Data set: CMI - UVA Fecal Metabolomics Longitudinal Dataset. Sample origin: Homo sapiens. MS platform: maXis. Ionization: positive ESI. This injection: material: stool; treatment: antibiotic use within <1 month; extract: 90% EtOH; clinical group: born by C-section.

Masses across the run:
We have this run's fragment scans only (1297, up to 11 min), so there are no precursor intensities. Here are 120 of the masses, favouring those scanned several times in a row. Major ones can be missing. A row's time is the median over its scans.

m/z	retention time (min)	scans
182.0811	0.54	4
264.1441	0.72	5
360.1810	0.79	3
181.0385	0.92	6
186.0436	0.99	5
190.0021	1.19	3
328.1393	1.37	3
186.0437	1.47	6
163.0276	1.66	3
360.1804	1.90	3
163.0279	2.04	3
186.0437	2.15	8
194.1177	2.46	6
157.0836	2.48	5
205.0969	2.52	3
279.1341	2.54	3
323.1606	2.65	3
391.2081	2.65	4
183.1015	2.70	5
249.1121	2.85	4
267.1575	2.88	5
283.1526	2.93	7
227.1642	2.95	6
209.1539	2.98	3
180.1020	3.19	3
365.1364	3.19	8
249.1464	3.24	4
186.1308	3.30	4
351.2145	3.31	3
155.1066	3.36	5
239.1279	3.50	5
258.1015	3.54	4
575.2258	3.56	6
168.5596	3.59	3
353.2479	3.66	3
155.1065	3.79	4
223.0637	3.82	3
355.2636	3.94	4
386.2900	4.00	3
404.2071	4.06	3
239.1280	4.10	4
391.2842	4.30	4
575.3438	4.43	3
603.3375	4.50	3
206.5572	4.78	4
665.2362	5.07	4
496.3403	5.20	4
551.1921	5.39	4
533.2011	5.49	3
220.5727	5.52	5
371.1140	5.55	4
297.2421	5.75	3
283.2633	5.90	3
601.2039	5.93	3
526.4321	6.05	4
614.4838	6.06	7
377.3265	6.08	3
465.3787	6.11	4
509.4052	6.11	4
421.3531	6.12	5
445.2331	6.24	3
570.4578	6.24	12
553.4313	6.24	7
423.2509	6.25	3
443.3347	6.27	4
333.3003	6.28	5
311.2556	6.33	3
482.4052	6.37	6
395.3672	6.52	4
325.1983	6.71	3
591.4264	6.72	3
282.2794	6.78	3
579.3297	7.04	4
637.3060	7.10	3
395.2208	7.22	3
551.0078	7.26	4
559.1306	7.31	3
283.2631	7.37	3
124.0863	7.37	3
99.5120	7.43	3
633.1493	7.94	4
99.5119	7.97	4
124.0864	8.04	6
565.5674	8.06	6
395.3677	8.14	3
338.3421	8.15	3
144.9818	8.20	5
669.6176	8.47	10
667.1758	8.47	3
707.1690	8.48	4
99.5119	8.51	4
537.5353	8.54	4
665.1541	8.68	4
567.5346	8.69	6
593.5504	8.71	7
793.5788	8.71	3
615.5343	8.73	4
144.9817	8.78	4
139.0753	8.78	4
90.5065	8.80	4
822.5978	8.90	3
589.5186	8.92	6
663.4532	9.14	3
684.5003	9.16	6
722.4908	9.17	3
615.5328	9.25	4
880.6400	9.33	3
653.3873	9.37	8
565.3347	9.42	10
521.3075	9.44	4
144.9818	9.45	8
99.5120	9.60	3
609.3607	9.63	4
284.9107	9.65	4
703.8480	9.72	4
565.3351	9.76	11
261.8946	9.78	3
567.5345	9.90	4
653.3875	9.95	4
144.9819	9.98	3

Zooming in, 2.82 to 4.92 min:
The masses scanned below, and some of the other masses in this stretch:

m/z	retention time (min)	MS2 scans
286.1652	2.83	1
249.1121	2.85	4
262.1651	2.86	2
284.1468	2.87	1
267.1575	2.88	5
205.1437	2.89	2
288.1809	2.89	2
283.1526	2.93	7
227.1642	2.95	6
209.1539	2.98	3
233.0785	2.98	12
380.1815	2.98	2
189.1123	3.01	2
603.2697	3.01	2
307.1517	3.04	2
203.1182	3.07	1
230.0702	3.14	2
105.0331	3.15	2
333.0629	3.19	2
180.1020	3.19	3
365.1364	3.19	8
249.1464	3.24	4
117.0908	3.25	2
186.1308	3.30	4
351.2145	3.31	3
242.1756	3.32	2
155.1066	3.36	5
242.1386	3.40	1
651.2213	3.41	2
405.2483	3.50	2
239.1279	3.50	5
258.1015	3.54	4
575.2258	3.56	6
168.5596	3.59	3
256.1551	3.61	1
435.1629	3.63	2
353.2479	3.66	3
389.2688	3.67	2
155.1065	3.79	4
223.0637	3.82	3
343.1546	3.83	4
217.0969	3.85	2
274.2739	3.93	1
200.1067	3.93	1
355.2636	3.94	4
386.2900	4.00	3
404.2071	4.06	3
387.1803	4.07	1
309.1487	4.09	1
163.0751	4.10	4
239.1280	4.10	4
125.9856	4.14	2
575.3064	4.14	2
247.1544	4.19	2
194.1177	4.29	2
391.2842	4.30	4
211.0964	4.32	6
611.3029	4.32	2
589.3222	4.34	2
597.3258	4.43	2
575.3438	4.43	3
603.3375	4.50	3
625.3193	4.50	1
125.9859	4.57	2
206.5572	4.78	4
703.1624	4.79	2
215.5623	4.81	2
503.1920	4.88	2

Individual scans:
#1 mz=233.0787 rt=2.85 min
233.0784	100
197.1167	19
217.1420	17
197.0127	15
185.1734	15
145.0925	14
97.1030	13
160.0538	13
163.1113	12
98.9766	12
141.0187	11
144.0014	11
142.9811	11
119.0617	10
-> Best ion formula, uncertain: C11H14NaO4+. Another ion of the same compound would help confirm this. Some main peaks are unassigned, so the spectrum may be mixed.

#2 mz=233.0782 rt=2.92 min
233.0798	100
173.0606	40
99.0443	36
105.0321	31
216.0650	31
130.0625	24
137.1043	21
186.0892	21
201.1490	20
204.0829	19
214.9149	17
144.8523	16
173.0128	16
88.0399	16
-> Best ion formula, uncertain: C11H14NaO4+.

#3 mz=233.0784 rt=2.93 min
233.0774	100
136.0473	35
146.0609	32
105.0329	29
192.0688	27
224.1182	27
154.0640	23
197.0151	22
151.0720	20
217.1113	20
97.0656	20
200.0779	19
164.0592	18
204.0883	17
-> The ion is C11H14NaO4+. Another ion of the same compound would help confirm this. Some main peaks are unassigned, so the spectrum may be mixed.

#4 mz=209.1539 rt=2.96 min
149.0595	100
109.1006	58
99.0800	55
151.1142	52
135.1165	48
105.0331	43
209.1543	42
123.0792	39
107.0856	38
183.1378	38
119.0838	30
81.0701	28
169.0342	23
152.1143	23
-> The ion is C13H21O2+.

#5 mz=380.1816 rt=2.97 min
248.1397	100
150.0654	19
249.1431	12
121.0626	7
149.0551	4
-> [M+H]+ of C18H25N3O6, probably CCCCCC(=O)Cc1cnc2ccn(C3OC(CO)C(O)C3O)c(=O)n12.
Fragment ions:
150.0654 C7H8N3O+
248.1397 C13H18N3O2+
Ranked candidates for C18H25N3O6 [M+H]+:
CCCCCC(=O)Cc1cnc2ccn(C3OC(CO)C(O)C3O)c(=O)n12, p=76%
not listed, p=24%

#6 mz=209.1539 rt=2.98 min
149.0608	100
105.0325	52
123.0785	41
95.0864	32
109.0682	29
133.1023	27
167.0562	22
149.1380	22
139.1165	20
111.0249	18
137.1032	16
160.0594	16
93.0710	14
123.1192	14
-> Ion C13H21O2+, likely [M+H]+ of C13H20O2; structure open. Some main peaks are unassigned, so the spectrum may be mixed.

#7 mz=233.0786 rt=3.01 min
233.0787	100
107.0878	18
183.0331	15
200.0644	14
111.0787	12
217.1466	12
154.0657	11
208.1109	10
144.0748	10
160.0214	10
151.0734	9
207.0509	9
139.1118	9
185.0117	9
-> Best ion formula, uncertain: C11H14NaO4+.

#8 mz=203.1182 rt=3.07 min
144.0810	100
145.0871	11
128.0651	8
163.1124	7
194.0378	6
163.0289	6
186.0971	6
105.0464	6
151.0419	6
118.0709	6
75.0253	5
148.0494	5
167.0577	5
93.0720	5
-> Ion C12H15N2O+, likely [M+H]+ of C12H14N2O; structure open.
Fragment ions:
144.0810 C10H10N+
163.1124 C11H15O+
Ranked candidates for C12H14N2O [M+H]+:
N-Acetyltryptamine, CC(=O)NCCc1c[nH]c2ccccc12, p=49%
not listed, p=51%

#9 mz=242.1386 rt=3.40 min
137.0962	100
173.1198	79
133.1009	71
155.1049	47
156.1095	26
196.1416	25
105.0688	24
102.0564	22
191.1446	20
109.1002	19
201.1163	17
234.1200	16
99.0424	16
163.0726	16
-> Best ion formula, uncertain: C12H20NO4+.

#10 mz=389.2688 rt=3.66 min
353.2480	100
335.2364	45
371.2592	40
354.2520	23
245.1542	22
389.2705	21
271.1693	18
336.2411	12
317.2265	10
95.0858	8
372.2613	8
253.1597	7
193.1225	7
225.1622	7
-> The ion is C24H37O4+. Class: Steroids and steroid derivatives.
Fragment ions:
95.0858 C7H11+
193.1225 C12H17O2+
245.1542 C16H21O2+
271.1693 C18H23O2+
317.2265 C24H29+
335.2364 C24H31O+
353.2480 C24H33O2+
371.2592 C24H35O3+
389.2705 C24H37O4+ precursor

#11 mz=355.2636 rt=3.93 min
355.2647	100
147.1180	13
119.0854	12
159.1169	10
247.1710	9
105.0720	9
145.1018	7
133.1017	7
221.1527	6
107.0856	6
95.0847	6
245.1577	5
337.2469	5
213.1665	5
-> The ion is C24H35O2+.

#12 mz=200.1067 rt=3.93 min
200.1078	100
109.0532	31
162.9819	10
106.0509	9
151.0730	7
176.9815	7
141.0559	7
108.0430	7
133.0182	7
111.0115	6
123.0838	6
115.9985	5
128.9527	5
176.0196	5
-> Ion C13H14NO+, likely [M+H]+ of C13H13NO; structure open.

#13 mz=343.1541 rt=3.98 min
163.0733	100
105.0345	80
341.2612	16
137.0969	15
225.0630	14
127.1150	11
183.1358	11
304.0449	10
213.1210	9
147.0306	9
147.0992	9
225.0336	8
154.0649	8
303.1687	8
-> The ion is C20H23O5+. Some main peaks are unassigned, so the spectrum may be mixed.

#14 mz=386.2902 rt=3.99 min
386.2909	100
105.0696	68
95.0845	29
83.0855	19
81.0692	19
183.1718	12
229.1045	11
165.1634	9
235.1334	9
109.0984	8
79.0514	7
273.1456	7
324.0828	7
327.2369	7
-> Best ion formula, uncertain: C21H40NO5+.
Fragment ions:
81.0692 C6H9+
83.0855 C6H11+
95.0845 C7H11+
105.0696 C8H9+
165.1634 C12H21+
386.2909 C21H40NO5+ precursor
Ranked candidates for C21H36O5 [M+NH4]+:
Carboprost, CCCCCC(C)(O)C=CC1C(O)CC(O)C1CC=CCCCC(=O)O, p=10%
CCCCCC(C)(O)C=CC1C(O)CC(O)C1CCC=CCCC(=O)O, p=3%
not listed, p=87%

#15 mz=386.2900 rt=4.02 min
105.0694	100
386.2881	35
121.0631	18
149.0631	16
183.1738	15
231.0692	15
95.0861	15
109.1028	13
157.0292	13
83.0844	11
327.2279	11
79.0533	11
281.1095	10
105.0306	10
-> Best ion formula, uncertain: C21H40NO5+. A better scan would help confirm this.
Fragment ions:
79.0533 C6H7+
95.0861 C7H11+
105.0694 C8H9+
183.1738 C12H23O+
386.2881 C21H40NO5+ precursor

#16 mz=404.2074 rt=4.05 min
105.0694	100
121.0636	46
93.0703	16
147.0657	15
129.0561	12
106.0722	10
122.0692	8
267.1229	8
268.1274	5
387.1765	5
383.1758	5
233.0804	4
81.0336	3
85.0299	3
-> Best ion formula, uncertain: C22H30NO6+. A better scan would help confirm this.
Fragment ions:
93.0703 C7H9+
105.0694 C8H9+
147.0657 C6H11O4+
233.0804 C13H13O4+
267.1229 C14H19O5+

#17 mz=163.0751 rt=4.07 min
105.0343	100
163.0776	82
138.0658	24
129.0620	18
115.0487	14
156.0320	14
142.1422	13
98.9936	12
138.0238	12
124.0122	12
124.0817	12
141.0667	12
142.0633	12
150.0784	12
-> Ranked ion formulas (unconfirmed): C10H11O2+, score 0.13. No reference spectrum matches.

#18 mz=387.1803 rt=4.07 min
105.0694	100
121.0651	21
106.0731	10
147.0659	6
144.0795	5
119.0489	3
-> Ion C22H27O6+, likely [M+H]+ of C22H26O6; structure open.
Fragment ions:
105.0694 C8H9+
121.0651 C8H9O+
147.0659 C6H11O4+
Ranked candidates for C22H26O6 [M+H]+:
Cc1ccc(C2OC3COC(c4ccc(C)cc4)OC3C(C(O)CO)O2)cc1, p=51%
Cc1ccc(C2OCC(C3OC(c4ccc(C)cc4)OC3C(O)CO)O2)cc1, p=5%
Cc1ccc(C2OCC(C(O)C(O)C3COC(c4ccc(C)cc4)O3)O2)cc1, p=4%
not listed, p=40%

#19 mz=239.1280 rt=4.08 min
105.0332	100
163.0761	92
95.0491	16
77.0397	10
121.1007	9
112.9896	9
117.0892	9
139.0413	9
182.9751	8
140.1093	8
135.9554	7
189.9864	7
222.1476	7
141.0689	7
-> Ion C13H19O4+, likely [M+H]+ of C13H18O4; structure open. A better scan would help confirm this.
Fragment ions:
95.0491 C6H7O+
105.0332 C7H5O+
121.1007 C9H13+
141.0689 C11H9+
163.0761 C10H11O2+

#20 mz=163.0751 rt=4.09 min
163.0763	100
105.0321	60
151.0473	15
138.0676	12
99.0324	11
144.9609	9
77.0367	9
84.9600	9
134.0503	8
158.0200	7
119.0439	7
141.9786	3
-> The ion is C10H11O2+. Possibly formed in the source.

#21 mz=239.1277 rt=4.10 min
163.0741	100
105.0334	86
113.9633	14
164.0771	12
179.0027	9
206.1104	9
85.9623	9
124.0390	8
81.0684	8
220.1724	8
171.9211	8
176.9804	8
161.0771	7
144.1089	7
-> Ion C13H19O4+, likely [M+H]+ of C13H18O4; structure open.

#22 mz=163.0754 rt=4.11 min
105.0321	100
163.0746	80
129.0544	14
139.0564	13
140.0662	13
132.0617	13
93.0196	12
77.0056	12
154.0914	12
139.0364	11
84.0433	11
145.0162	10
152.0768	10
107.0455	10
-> Best ion formula, uncertain: C10H11O2+. Possibly formed in the source.

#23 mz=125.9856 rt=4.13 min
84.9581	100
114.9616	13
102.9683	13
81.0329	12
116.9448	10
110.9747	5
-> Probably not a sample metabolite as such: calcium adduct ion, CaC3H4NO2+.

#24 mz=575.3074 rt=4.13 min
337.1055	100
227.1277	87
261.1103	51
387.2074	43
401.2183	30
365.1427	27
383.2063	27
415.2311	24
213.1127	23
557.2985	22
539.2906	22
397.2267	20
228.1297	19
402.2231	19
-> The ion is C28H47O12+. A better scan would help confirm this.

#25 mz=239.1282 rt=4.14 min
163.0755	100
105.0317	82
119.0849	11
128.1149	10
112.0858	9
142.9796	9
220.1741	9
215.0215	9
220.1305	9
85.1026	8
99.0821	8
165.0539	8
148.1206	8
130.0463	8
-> Ion C13H19O4+, likely [M+H]+ of C13H18O4; structure open.
Fragment ions:
119.0849 C9H11+
163.0755 C10H11O2+
165.0539 C9H9O3+
Ranked candidates for C13H18O4 [M+H]+:
2-(2-hydroxypropoxy)propyl benzoate, CC(O)COC(C)COC(=O)c1ccccc1, p=12%
1-(2-hydroxypropoxy)propan-2-yl benzoate, CC(O)COCC(C)OC(=O)c1ccccc1, p=5%
not listed, p=83%

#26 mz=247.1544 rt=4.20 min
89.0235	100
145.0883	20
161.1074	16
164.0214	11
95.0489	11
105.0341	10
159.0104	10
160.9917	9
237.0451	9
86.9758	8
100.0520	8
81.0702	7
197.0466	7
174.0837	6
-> Best ion formula, uncertain: C12H23O5+. A better scan would help confirm this.
Fragment ions:
81.0702 C6H9+
89.0235 C3H5O3+
95.0489 C6H7O+
105.0341 C7H5O+
Ranked candidates for C12H22O5 [M+H]+:
dibutyl (s)-malate, CCCCOC(=O)CC(O)C(=O)OCCCC, p=18%
butyl 2-(2-butoxy-2-oxoethoxy)acetate, CCCCOC(=O)COCC(=O)OCCCC, p=5%
not listed, p=77%

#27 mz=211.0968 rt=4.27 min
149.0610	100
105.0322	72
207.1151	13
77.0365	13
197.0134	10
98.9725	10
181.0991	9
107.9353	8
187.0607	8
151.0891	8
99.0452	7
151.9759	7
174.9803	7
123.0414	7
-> The ion is C11H15O4+. A better scan would help confirm this.

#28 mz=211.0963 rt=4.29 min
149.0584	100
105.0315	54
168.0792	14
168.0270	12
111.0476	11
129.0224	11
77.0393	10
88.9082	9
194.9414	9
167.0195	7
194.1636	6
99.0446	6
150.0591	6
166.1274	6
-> Ion C11H15O4+, likely [M+H]+ of C11H14O4; structure open.

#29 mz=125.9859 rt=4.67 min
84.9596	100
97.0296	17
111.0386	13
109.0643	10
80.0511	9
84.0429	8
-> Reads as inorganic or metal-containing ion.

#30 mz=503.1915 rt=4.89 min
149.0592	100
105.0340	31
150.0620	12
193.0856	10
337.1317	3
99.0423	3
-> Ion C26H31O10+, likely [M+H]+ of C26H30O10; structure open.
Fragment ions:
105.0340 C7H5O+
149.0592 C9H9O2+
193.0856 C11H13O3+
Ranked candidates for C26H30O10 [M+H]+:
O=C(CCC(=O)OCCOCCOC(=O)c1ccccc1)OCCOCCOC(=O)c1ccccc1 (in silico), p=22%
not listed, p=78%

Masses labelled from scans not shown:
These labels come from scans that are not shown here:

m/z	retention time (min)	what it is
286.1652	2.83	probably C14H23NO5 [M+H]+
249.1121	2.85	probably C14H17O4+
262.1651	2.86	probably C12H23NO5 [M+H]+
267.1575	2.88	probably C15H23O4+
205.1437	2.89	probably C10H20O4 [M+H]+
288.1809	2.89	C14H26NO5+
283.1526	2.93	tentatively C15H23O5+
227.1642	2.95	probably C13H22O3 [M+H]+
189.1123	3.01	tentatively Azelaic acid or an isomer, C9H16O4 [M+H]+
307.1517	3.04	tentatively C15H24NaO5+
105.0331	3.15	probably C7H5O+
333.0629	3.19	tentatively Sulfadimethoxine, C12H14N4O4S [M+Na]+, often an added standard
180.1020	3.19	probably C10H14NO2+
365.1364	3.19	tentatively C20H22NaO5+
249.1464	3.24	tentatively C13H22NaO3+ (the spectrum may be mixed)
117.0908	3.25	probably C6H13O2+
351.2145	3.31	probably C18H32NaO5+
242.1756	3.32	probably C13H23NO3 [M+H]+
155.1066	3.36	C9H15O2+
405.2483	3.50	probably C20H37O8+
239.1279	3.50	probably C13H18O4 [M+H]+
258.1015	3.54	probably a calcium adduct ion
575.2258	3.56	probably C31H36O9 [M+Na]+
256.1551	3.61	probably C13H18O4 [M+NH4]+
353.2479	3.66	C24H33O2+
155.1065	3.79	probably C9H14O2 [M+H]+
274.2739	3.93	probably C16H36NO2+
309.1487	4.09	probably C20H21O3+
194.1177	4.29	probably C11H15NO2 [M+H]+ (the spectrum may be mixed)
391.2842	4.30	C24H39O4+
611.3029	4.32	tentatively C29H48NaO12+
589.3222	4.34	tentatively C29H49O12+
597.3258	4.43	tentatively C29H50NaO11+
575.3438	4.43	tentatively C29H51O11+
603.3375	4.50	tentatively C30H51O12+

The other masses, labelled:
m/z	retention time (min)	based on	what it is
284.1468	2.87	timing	probably [M+Na]+ of the molecule that gives 262.1651 (C12H23NO5)
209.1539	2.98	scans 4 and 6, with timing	probably [M+H-H2O]+ of the molecule that gives 227.1642 (C13H22O3)
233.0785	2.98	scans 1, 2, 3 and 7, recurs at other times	tentatively C11H14NaO4+ (the spectrum may be mixed) (perhaps background, or a peak's tail)
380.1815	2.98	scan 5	likely CCCCCC(=O)Cc1cnc2ccn(C3OC(CO)C(O)C3O)c(=O)n12, C18H25N3O6 [M+H]+
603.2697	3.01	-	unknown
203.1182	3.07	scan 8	probably C12H14N2O [M+H]+
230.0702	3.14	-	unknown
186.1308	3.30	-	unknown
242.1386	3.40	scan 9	tentatively C12H20NO4+
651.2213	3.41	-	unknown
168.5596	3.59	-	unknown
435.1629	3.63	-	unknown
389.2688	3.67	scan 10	C24H37O4+
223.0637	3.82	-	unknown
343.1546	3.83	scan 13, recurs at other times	probably C20H23O5+ (the spectrum may be mixed) (perhaps background, or a peak's tail)
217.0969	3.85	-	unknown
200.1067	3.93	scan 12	probably C13H13NO [M+H]+
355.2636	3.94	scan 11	probably C24H35O2+
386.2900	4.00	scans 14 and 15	tentatively C21H40NO5+
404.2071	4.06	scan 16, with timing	probably [M+NH4]+ of the molecule that gives 387.1803 (C22H26O6)
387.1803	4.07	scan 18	probably C22H26O6 [M+H]+
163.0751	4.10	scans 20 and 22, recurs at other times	probably C10H11O2+ (perhaps background, or a peak's tail)
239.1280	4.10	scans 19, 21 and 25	probably C13H18O4 [M+H]+
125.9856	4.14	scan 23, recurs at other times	probably a calcium adduct ion (perhaps background, or a peak's tail)
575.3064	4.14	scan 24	probably C28H47O12+
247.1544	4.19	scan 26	tentatively C12H23O5+
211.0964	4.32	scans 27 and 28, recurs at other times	probably C11H14O4 [M+H]+ (perhaps background, or a peak's tail)
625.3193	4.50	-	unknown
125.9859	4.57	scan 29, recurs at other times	probably an inorganic or metal-containing ion (perhaps background, or a peak's tail)
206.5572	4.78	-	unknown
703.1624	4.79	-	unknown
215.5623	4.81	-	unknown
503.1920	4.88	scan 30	probably C26H30O10 [M+H]+

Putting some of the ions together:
- At 2.86 min, 2 masses probably come from one molecule, C12H23NO5: 262.1651 [M+H]+ and 284.1468 [M+Na]+.
- At 2.95 min, 2 masses probably come from one molecule, C13H22O3: 227.1642 [M+H]+ and 209.1539 [M+H-H2O]+.
- At 4.07 min, 2 masses probably come from one molecule, C22H26O6: 387.1803 [M+H]+ and 404.2071 [M+NH4]+.